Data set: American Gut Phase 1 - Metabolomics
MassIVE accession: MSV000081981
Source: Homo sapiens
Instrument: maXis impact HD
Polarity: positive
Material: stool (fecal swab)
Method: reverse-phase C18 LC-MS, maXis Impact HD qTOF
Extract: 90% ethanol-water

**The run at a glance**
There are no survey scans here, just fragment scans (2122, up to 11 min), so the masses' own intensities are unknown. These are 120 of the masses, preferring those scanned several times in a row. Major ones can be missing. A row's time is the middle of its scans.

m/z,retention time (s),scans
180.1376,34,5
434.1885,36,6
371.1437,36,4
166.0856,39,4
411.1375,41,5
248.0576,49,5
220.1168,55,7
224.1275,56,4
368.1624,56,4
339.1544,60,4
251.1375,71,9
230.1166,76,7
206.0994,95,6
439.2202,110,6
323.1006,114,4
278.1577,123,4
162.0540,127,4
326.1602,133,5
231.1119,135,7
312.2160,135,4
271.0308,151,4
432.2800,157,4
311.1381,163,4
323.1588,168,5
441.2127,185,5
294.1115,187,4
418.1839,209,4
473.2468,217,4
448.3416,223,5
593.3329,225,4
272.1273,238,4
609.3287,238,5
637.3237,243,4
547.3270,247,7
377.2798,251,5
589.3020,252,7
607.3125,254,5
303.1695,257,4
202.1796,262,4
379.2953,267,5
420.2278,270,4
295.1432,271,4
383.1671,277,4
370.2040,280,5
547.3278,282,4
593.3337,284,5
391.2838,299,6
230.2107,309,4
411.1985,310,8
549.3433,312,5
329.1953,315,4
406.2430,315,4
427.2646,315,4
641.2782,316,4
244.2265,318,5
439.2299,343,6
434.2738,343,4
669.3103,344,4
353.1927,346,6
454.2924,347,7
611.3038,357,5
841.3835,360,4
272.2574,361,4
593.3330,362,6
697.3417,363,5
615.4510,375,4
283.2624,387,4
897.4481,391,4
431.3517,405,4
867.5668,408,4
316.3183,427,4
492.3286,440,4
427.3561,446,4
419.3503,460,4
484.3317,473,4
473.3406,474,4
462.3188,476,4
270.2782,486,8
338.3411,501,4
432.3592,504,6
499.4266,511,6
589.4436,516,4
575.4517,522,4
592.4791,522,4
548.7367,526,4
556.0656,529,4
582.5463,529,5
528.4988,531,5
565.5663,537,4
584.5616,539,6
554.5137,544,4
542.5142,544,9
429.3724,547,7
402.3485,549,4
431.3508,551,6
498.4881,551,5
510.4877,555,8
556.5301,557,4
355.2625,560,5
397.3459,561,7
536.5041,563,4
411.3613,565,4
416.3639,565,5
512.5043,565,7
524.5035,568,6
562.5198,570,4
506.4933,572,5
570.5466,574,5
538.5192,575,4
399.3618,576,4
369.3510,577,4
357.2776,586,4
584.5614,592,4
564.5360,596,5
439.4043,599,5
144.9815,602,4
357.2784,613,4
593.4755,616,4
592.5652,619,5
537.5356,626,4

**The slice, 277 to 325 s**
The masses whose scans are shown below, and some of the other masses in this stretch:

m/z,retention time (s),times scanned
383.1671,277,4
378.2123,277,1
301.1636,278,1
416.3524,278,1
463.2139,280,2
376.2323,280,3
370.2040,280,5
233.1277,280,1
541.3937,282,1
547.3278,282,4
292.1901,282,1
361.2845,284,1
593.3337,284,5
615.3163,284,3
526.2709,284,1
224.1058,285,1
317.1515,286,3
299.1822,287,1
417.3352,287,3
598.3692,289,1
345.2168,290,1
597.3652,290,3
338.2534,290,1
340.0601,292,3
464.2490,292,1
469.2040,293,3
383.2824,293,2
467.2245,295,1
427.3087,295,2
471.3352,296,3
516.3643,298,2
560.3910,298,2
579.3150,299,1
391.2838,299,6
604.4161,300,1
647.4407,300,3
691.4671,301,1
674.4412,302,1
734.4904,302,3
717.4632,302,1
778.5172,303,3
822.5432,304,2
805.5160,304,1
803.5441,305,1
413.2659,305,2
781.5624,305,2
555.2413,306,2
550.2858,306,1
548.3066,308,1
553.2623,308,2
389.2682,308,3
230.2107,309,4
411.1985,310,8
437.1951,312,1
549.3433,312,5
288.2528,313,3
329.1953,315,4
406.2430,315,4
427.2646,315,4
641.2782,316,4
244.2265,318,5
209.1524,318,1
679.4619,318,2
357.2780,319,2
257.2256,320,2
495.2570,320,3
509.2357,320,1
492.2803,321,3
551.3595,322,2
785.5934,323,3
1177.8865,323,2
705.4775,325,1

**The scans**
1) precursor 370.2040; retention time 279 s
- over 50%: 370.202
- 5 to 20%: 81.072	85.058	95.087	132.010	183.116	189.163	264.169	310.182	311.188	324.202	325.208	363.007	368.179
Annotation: Best ion formula, uncertain: C19H32NO4S+. This scan alone may not settle the call.

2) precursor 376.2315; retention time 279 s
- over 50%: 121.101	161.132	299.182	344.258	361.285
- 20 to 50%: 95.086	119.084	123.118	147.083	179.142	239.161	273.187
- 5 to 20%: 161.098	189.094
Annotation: Likely formula C18H30O7 ([M+NH4]+, ion C18H34NO7+).

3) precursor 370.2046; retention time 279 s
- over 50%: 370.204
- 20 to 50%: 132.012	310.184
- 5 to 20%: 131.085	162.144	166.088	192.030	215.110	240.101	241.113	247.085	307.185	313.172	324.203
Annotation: Best ion formula, uncertain: C19H32NO4S+. This scan alone may not settle the call. Estimated probability 0.78.
Fragment ions:
  131.085: C10H11+
  132.012: C4H6NO2S+
  166.088: C6H16NO2S+
  215.110: C11H19O2S+
  310.184: C17H28NO2S+ loss of C2H4O2
  370.204: C19H32NO4S+ precursor

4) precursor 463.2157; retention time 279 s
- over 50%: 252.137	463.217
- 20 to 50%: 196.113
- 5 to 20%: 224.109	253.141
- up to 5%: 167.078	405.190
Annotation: Tentatively desmethyl loperamide, CNC(=O)C(CCN1CCC(O)(c2ccc(Cl)cc2)CC1)(c1ccccc1)c1ccccc1 (C28H31ClN2O2, [M+H]+). This scan alone may not settle the call. Estimated probability 0.54.
Fragment ions:
  196.113: C14H14N+
  252.137: C17H18NO+
  463.217: C28H32ClN2O2+ precursor
Ranked candidates for C28H31ClN2O2 [M+H]+:
  0.54 desmethyl loperamide, CNC(=O)C(CCN1CCC(O)(c2ccc(Cl)cc2)CC1)(c1ccccc1)c1ccccc1
  0.46 none of these

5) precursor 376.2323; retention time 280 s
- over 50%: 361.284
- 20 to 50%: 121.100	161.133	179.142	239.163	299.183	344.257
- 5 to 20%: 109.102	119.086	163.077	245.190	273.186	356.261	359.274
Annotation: Likely formula C18H30O7 ([M+NH4]+, ion C18H34NO7+). This scan alone may not settle the call. Estimated probability 0.89.
Fragment ions:
  109.102: C8H13+
  119.086: C9H11+
  121.100: C9H13+
  161.133: C12H17+
  179.142: C12H19O+
  239.163: C14H23O3+
  245.190: C17H25O+
  299.183: C16H27O5+ loss of C2H7NO2

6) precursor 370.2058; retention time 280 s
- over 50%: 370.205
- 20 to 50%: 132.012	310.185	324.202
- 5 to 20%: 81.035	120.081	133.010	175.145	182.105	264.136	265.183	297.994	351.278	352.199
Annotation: Best ion formula, uncertain: C19H32NO4S+. This scan alone may not settle the call.

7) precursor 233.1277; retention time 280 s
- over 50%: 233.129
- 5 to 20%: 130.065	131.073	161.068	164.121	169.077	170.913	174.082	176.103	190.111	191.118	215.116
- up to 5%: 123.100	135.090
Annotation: Best ion formula, uncertain: C13H17N2O2+.

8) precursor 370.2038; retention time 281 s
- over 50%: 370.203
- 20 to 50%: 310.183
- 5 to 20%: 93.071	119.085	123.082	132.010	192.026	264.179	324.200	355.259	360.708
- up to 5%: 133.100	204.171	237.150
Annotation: Best ion formula, uncertain: C19H32NO4S+. Estimated probability 0.63.
Fragment ions:
  119.085: C9H11+
  132.010: C4H6NO2S+
  133.100: C10H13+
  237.150: C11H25O3S+
  264.179: C16H26NS+
  310.183: C17H28NO2S+ loss of C2H4O2
  324.200: C18H30NO2S+ loss of CH2O2
  370.203: C19H32NO4S+ precursor

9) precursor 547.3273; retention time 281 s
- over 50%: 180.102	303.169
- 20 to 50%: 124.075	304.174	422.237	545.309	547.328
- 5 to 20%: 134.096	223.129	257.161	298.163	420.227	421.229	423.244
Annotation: Best ion formula, uncertain: C32H43N4O4+. Estimated probability 0.69. Class: Tetrapyrroles and derivatives. This scan alone may not settle the call.
Fragment ions:
  124.075: C7H10NO+
  134.096: C9H12N+
  180.102: C10H14NO2+
  303.169: C17H23N2O3+
  420.227: C25H30N3O3+
  421.229: C29H29N2O+
  423.244: C29H31N2O+
  547.328: C32H43N4O4+ precursor

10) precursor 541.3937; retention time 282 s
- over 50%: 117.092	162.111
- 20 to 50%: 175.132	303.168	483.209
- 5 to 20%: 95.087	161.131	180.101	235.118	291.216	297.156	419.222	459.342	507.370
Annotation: Composition C27H57O10+; not identified further. This scan alone may not settle the call. Much of the strong signal is not assigned to this ion.

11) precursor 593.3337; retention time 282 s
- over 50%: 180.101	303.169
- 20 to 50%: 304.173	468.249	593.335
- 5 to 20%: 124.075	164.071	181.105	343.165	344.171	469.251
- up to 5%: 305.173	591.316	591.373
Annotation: Likely formula C33H44N4O6 ([M+H]+, ion C33H45N4O6+). Estimated probability 0.99. Class: Tetrapyrroles and derivatives.
Fragment ions:
  124.075: C7H10NO+
  164.071: C9H10NO2+
  180.101: C10H14NO2+
  303.169: C17H23N2O3+
  343.165: C19H23N2O4+
  593.335: C33H45N4O6+ precursor
Ranked candidates for C33H44N4O6 [M+H]+:
  0.47 Urobilinogen, CCC1=C(C)C(Cc2[nH]c(Cc3[nH]c(CC4NC(=O)C(C)=C4CC)c(C)c3CCC(=O)O)c(CCC(=O)O)c2C)NC1=O
  0.14 CCC1=C(C)C(Cc2[nH]c(Cc3[nH]c(CC4NC(=O)C(CC)=C4C)c(C)c3CCC(=O)O)c(CCC(=O)O)c2C)NC1=O
  0.39 none of these

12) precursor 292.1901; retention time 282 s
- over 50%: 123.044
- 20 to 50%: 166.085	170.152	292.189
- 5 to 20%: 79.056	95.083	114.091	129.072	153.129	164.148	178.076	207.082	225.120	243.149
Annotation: Likely formula C17H25NO3 ([M+H]+, ion C17H26NO3+). Estimated probability 0.83.
Fragment ions:
  114.091: C6H12NO+
  123.044: C7H7O2+
  166.085: C9H12NO2+
  170.152: C10H20NO+
  292.189: C17H26NO3+ precursor
Ranked candidates for C17H25NO3 [M+H]+:
  0.21 CCOc1cc(C2NCCC3(O)CCCCC23)ccc1O
  0.14 N-[(3,4-dihydroxyphenyl)methyl]-8-methylnon-6-enamide, CC(C)C=CCCCCC(=O)NCc1ccc(O)c(O)c1
  0.65 none of these

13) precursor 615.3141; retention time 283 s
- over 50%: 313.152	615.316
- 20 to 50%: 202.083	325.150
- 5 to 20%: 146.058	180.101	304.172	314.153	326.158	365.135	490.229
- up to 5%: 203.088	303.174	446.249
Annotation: Elutes with scan 11, and together they fit one molecule, C33H44N4O6, as [M+H]+ there and [M+Na]+ here. Tentatively Urobilinogen, CCC1=C(C)C(Cc2[nH]c(Cc3[nH]c(CC4NC(=O)C(C)=C4CC)c(C)c3CCC(=O)O)c(CCC(=O)O)c2C)NC1=O (C33H44N4O6, [M+Na]+). Estimated probability 0.63. Class: Tetrapyrroles and derivatives.
Fragment ions:
  146.058: C7H9NNaO+
  180.101: C10H14NO2+
  202.083: C10H13NNaO2+
  303.174: C22H23O+
  304.172: C12H27NNaO6+
  615.316: C33H44N4NaO6+ precursor
Ranked candidates for C33H44N4O6 [M+Na]+:
  0.63 Urobilinogen, CCC1=C(C)C(Cc2[nH]c(Cc3[nH]c(CC4NC(=O)C(C)=C4CC)c(C)c3CCC(=O)O)c(CCC(=O)O)c2C)NC1=O
  0.09 CCC1=C(C)C(Cc2[nH]c(Cc3[nH]c(CC4NC(=O)C(CC)=C4C)c(C)c3CCC(=O)O)c(CCC(=O)O)c2C)NC1=O
  0.28 none of these

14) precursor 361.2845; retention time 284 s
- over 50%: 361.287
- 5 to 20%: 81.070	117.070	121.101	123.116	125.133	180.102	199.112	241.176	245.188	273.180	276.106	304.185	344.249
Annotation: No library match. Tentative formulas, best first: C22H37N2O2+, score 0.29. Small ions: 125.133 C9H17+, 123.116 C9H15+, 121.101 C9H13+, 117.070 C9H9+, 81.070 C6H9+.

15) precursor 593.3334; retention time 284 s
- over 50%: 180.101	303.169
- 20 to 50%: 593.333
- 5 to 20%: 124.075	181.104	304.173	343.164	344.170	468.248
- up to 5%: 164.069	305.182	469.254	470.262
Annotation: Elutes with scan 13, and the two masses fit one molecule, C33H44N4O6, as [M+Na]+ there and [M+H]+ here. So this ion is probably C33H45N4O6+.
Fragment ions:
  124.075: C7H10NO+
  180.101: C10H14NO2+
  303.169: C17H23N2O3+
  305.182: C12H25N4O5+
  343.164: C19H23N2O4+
  593.333: C33H45N4O6+ precursor
Ranked candidates for C33H44N4O6 [M+H]+:
  0.47 Urobilinogen, CCC1=C(C)C(Cc2[nH]c(Cc3[nH]c(CC4NC(=O)C(C)=C4CC)c(C)c3CCC(=O)O)c(CCC(=O)O)c2C)NC1=O
  0.14 CCC1=C(C)C(Cc2[nH]c(Cc3[nH]c(CC4NC(=O)C(CC)=C4C)c(C)c3CCC(=O)O)c(CCC(=O)O)c2C)NC1=O
  0.39 none of these

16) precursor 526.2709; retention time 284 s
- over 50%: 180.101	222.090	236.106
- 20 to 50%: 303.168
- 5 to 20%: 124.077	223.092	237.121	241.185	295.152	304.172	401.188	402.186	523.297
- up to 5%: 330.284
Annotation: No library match. Formula: undetermined. Small ions: 124.077 C7H10NO+.

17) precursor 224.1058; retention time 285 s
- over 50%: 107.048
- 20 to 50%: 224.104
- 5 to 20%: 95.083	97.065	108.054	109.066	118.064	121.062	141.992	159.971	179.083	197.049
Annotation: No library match. Tentative formulas, best first: C15H14NO+, score 0.79. If right, neutral C15H13NO, [M+H]+. If C15H14NO+: fragment formulas: 118.064 C8H8N+, 107.048 C7H7O+, 97.065 C6H9O+.

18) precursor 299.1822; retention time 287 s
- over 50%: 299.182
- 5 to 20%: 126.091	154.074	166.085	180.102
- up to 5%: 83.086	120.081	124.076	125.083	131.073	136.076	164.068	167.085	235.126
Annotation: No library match. Formula: undetermined. Small ions: 120.081 C8H10N+, 83.086 C6H11+.

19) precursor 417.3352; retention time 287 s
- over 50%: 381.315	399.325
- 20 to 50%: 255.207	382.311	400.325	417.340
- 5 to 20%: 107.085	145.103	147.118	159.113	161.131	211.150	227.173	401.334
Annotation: Composition C27H45O3+; not identified further. Estimated probability 1.00. Class: Steroids and steroid derivatives.
Fragment ions:
  107.085: C8H11+
  161.131: C12H17+
  381.315: C27H41O+ loss of 2 H2O
  399.325: C27H43O2+ loss of H2O
Ranked candidates for C27H44O3 [M+H]+:
  0.21 Calcitriol, C=C1C(=CC=C2CCCC3(C)C2CCC3C(C)CCCC(C)(C)O)CC(O)CC1O
  0.04 Secalciferol, C=C1CCC(O)CC1=CC=C1CCCC2(C)C1CCC2C(C)CCC(O)C(C)(C)O
  0.03 Tacalcitol, C=C1C(=CC=C2CCCC3(C)C2CCC3C(C)CCC(O)C(C)C)CC(O)CC1O
  0.72 none of these

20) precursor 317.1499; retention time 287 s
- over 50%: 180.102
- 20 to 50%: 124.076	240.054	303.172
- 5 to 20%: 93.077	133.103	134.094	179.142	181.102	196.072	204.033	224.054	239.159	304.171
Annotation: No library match. Formula: undetermined. Small ions: 124.076 C7H10NO+.

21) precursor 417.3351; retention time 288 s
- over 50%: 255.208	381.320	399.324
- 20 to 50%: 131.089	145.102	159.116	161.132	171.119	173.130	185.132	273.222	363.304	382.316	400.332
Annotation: Composition C27H45O3+; not identified further.

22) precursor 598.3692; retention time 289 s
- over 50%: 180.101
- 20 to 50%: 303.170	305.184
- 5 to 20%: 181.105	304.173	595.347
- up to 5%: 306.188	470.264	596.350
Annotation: Tentatively Stercobilinogen, CCC1C(=O)NC(Cc2[nH]c(Cc3[nH]c(CC4NC(=O)C(C)C4CC)c(C)c3CCC(=O)O)c(CCC(=O)O)c2C)C1C (C33H48N4O6, [M+H]+). The selected precursor is its M+1 isotope peak. Estimated probability 0.62.

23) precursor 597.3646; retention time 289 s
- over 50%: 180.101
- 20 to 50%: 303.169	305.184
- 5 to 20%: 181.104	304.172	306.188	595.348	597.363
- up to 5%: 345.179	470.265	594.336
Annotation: [M+H]+ of C33H48N4O6, probably Stercobilinogen, CCC1C(=O)NC(Cc2[nH]c(Cc3[nH]c(CC4NC(=O)C(C)C4CC)c(C)c3CCC(=O)O)c(CCC(=O)O)c2C)C1C. Estimated probability 0.70. Class: Tetrapyrroles and derivatives.
Fragment ions:
  180.101: C10H14NO2+
  303.169: C17H23N2O3+
  305.184: C17H25N2O3+
  597.363: C33H49N4O6+ precursor
Ranked candidates for C33H48N4O6 [M+H]+:
  0.70 Stercobilinogen, CCC1C(=O)NC(Cc2[nH]c(Cc3[nH]c(CC4NC(=O)C(C)C4CC)c(C)c3CCC(=O)O)c(CCC(=O)O)c2C)C1C
  0.30 none of these

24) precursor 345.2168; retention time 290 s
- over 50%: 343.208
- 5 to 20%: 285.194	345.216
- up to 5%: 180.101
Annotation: Composition C20H29N2O3+; not identified further. This scan alone may not settle the call. Much of the strong signal is not assigned to this ion.

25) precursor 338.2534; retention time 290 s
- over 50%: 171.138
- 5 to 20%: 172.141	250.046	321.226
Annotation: Tentatively 2-[2-[2-(2-hydroxyethoxy)ethoxy]ethoxy]ethyl octanoate, CCCCCCCC(=O)OCCOCCOCCOCCO (C16H32O6, [M+NH4]+). Estimated probability 0.70. Class: Fatty Acyls.
Fragment ions:
  171.138: C10H19O2+
  321.226: C16H33O6+ loss of NH3
Ranked candidates for C16H32O6 [M+NH4]+:
  0.70 2-[2-[2-(2-hydroxyethoxy)ethoxy]ethoxy]ethyl octanoate, CCCCCCCC(=O)OCCOCCOCCOCCO
  0.04 CCCCC(CC)C(=O)OCCOCCOCCOCCO
  0.26 none of these

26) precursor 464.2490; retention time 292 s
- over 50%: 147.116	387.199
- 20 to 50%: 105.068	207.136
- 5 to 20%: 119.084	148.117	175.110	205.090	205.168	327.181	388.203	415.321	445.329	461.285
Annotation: Likely formula C21H34O10 ([M+NH4]+, ion C21H38NO10+). This scan alone may not settle the call. Estimated probability 0.86.
Fragment ions:
  105.068: C8H9+
  119.084: C9H11+
  147.116: C11H15+
  175.110: C12H15O+
  207.136: C13H19O2+
  387.199: C19H31O8+ loss of C2H7NO2

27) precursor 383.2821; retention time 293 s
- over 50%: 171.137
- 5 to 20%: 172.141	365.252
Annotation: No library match. Tentative formulas, best first: C23H35N4O+, score 0.14.

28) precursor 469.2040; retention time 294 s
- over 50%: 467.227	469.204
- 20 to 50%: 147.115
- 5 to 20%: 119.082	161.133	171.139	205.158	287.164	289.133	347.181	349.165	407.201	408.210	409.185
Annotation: Comes out with scan 26, and together they fit one molecule, C21H34O10, as [M+NH4]+ there and [M+Na]+ here. So this ion is probably C21H34NaO10+.
Fragment ions:
  171.139: C10H19O2+
  205.158: C14H21O+
  287.164: C18H23O3+
  347.181: C18H28NaO5+
  349.165: C19H25O6+
  407.201: C20H32NaO7+ loss of CH2O3
  469.204: C21H34NaO10+ precursor

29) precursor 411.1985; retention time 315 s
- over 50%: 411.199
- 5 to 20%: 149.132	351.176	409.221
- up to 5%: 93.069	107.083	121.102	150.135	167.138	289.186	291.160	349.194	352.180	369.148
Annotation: Likely formula C19H32O8 ([M+Na]+, ion C19H32NaO8+). Estimated probability 0.97. Class: Carboxylic acids and derivatives.
Fragment ions:
  93.069: C7H9+
  121.102: C9H13+
  149.132: C11H17+
  291.160: C17H23O4+
  351.176: C17H28NaO6+ loss of C2H4O2
  369.148: C16H26NaO8+ loss of C3H6
  411.199: C19H32NaO8+ precursor

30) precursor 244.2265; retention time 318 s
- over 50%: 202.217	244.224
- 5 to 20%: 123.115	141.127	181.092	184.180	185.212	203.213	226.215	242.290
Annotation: Likely formula C14H29NO2 ([M+H]+, ion C14H30NO2+). Estimated probability 0.91.
Fragment ions:
  141.127: C9H17O+
  202.217: C12H28NO+ loss of C2H2O
  226.215: C14H28NO+ loss of H2O
  244.224: C14H30NO2+ precursor
Ranked candidates for C14H29NO2 [M+H]+:
  0.46 N-(12-hydroxydodecyl)acetamide, CC(=O)NCCCCCCCCCCCCO
  0.06 N-(1-hydroxydodecan-2-yl)acetamide, CCCCCCCCCCC(CO)NC(C)=O
  0.04 N-[(11R)-11-hydroxydodecyl]acetamide, CC(=O)NCCCCCCCCCCC(C)O
  0.44 none of these

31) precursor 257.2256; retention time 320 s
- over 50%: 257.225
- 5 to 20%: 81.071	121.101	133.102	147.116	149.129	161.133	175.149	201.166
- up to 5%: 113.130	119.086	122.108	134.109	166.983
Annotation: Best ion formula, uncertain: C19H29+. Possibly formed in the source.

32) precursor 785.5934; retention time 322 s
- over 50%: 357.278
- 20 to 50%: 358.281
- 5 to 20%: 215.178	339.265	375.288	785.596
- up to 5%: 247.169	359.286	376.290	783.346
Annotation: Composition C48H81O8+; not identified further. Estimated probability 1.00. Class: Steroids and steroid derivatives.
Fragment ions:
  215.178: C16H23+
  339.265: C24H35O+
  357.278: C24H37O2+
  375.288: C24H39O3+
  785.596: C48H81O8+ precursor

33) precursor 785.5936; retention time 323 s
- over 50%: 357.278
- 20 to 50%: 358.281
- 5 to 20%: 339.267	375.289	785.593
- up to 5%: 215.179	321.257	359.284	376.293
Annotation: Composition C48H81O8+; not identified further. Estimated probability 1.00. Class: Steroids and steroid derivatives.
Fragment ions:
  215.179: C16H23+
  339.267: C24H35O+
  357.278: C24H37O2+
  375.289: C24H39O3+
  785.593: C48H81O8+ precursor

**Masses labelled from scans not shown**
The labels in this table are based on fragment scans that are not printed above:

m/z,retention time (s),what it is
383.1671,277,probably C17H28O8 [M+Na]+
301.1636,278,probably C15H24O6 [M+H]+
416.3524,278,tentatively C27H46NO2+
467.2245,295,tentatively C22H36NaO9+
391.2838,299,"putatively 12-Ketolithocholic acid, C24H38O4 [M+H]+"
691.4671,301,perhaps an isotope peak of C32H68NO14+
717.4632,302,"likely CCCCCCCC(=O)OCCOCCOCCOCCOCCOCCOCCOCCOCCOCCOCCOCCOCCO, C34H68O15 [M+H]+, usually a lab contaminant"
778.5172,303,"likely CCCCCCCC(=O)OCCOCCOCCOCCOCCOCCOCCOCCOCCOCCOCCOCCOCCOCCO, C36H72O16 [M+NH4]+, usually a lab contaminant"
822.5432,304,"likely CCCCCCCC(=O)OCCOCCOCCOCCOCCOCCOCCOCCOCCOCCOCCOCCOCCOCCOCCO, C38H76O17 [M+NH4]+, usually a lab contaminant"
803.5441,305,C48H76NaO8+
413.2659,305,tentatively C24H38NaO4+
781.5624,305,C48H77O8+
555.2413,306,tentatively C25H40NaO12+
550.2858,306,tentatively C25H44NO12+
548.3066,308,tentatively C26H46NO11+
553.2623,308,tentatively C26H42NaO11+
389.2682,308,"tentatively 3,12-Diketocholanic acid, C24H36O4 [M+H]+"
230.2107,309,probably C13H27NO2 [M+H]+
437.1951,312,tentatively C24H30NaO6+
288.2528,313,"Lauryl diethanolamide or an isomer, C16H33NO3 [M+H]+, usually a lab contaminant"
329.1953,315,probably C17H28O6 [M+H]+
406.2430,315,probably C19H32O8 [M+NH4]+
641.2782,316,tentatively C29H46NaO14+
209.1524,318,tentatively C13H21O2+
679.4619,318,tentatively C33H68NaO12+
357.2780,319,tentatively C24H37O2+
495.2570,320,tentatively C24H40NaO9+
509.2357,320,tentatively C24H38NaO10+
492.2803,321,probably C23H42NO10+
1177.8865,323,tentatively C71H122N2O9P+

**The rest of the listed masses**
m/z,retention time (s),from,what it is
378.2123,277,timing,probably [M+NH4]+ of the molecule that gives 383.1671 (C17H28O8)
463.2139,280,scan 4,"tentatively desmethyl loperamide, C28H31ClN2O2 [M+H]+"
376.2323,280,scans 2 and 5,probably C18H30O7 [M+NH4]+
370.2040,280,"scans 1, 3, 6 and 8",tentatively C19H32NO4S+
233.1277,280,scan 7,tentatively C13H17N2O2+
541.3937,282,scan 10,probably C27H57O10+ (the spectrum may be mixed)
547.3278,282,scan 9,tentatively C32H43N4O4+
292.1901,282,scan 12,probably C17H25NO3 [M+H]+
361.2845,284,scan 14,no label
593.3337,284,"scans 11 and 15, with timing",probably [M+H]+ of the molecule that gives 615.3163 (tentatively Urobilinogen)
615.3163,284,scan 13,"tentatively Urobilinogen, C33H44N4O6 [M+Na]+"
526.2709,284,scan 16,no label
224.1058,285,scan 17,no label
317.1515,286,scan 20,no label
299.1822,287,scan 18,no label
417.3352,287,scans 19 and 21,C27H45O3+
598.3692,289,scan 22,perhaps an isotope peak of C33H49N4O6+
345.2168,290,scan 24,probably C20H29N2O3+ (the spectrum may be mixed)
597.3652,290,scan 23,"likely Stercobilinogen, C33H48N4O6 [M+H]+"
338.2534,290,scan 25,"tentatively 2-[2-[2-(2-hydroxyethoxy)ethoxy]ethoxy]ethyl octanoate, C16H32O6 [M+NH4]+, usually a lab contaminant"
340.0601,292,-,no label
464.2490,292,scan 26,probably C21H34O10 [M+NH4]+
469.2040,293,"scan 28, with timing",probably [M+Na]+ of the molecule that gives 464.2490 (C21H34O10)
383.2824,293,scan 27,no label
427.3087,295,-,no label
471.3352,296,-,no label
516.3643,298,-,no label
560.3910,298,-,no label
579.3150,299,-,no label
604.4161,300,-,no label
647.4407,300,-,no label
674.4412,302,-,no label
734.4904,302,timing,"probably [M+NH4]+ of the molecule that gives 717.4632 (C34H68O15), usually a lab contaminant"
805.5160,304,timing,"probably [M+H]+ of the molecule that gives 822.5432 (C38H76O17), usually a lab contaminant"
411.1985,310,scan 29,probably C19H32O8 [M+Na]+
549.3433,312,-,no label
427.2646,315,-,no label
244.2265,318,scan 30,probably C14H29NO2 [M+H]+
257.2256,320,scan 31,tentatively C19H29+
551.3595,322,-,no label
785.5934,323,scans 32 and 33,C48H81O8+
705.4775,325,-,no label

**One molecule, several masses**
- At 277 s, 2 masses probably come from one molecule, C17H28O8: 383.1671 [M+Na]+ and 378.2123 [M+NH4]+.
- At 284 s, 2 masses probably come from one molecule, tentatively Urobilinogen (C33H44N4O6): 615.3163 [M+Na]+ and 593.3337 [M+H]+.
- At 292 s, 2 masses probably come from one molecule, C21H34O10: 464.2490 [M+NH4]+ and 469.2040 [M+Na]+.
- At 302 s, 2 masses probably come from one molecule, likely CCCCCCCC(=O)OCCOCCOCCOCCOCCOCCOCCOCCOCCOCCOCCOCCOCCO (C34H68O15), usually a lab contaminant: 717.4632 [M+H]+ and 734.4904 [M+NH4]+.
- At 304 s, 2 masses probably come from one molecule, likely CCCCCCCC(=O)OCCOCCOCCOCCOCCOCCOCCOCCOCCOCCOCCOCCOCCOCCOCCO (C38H76O17), usually a lab contaminant: 822.5432 [M+NH4]+ and 805.5160 [M+H]+.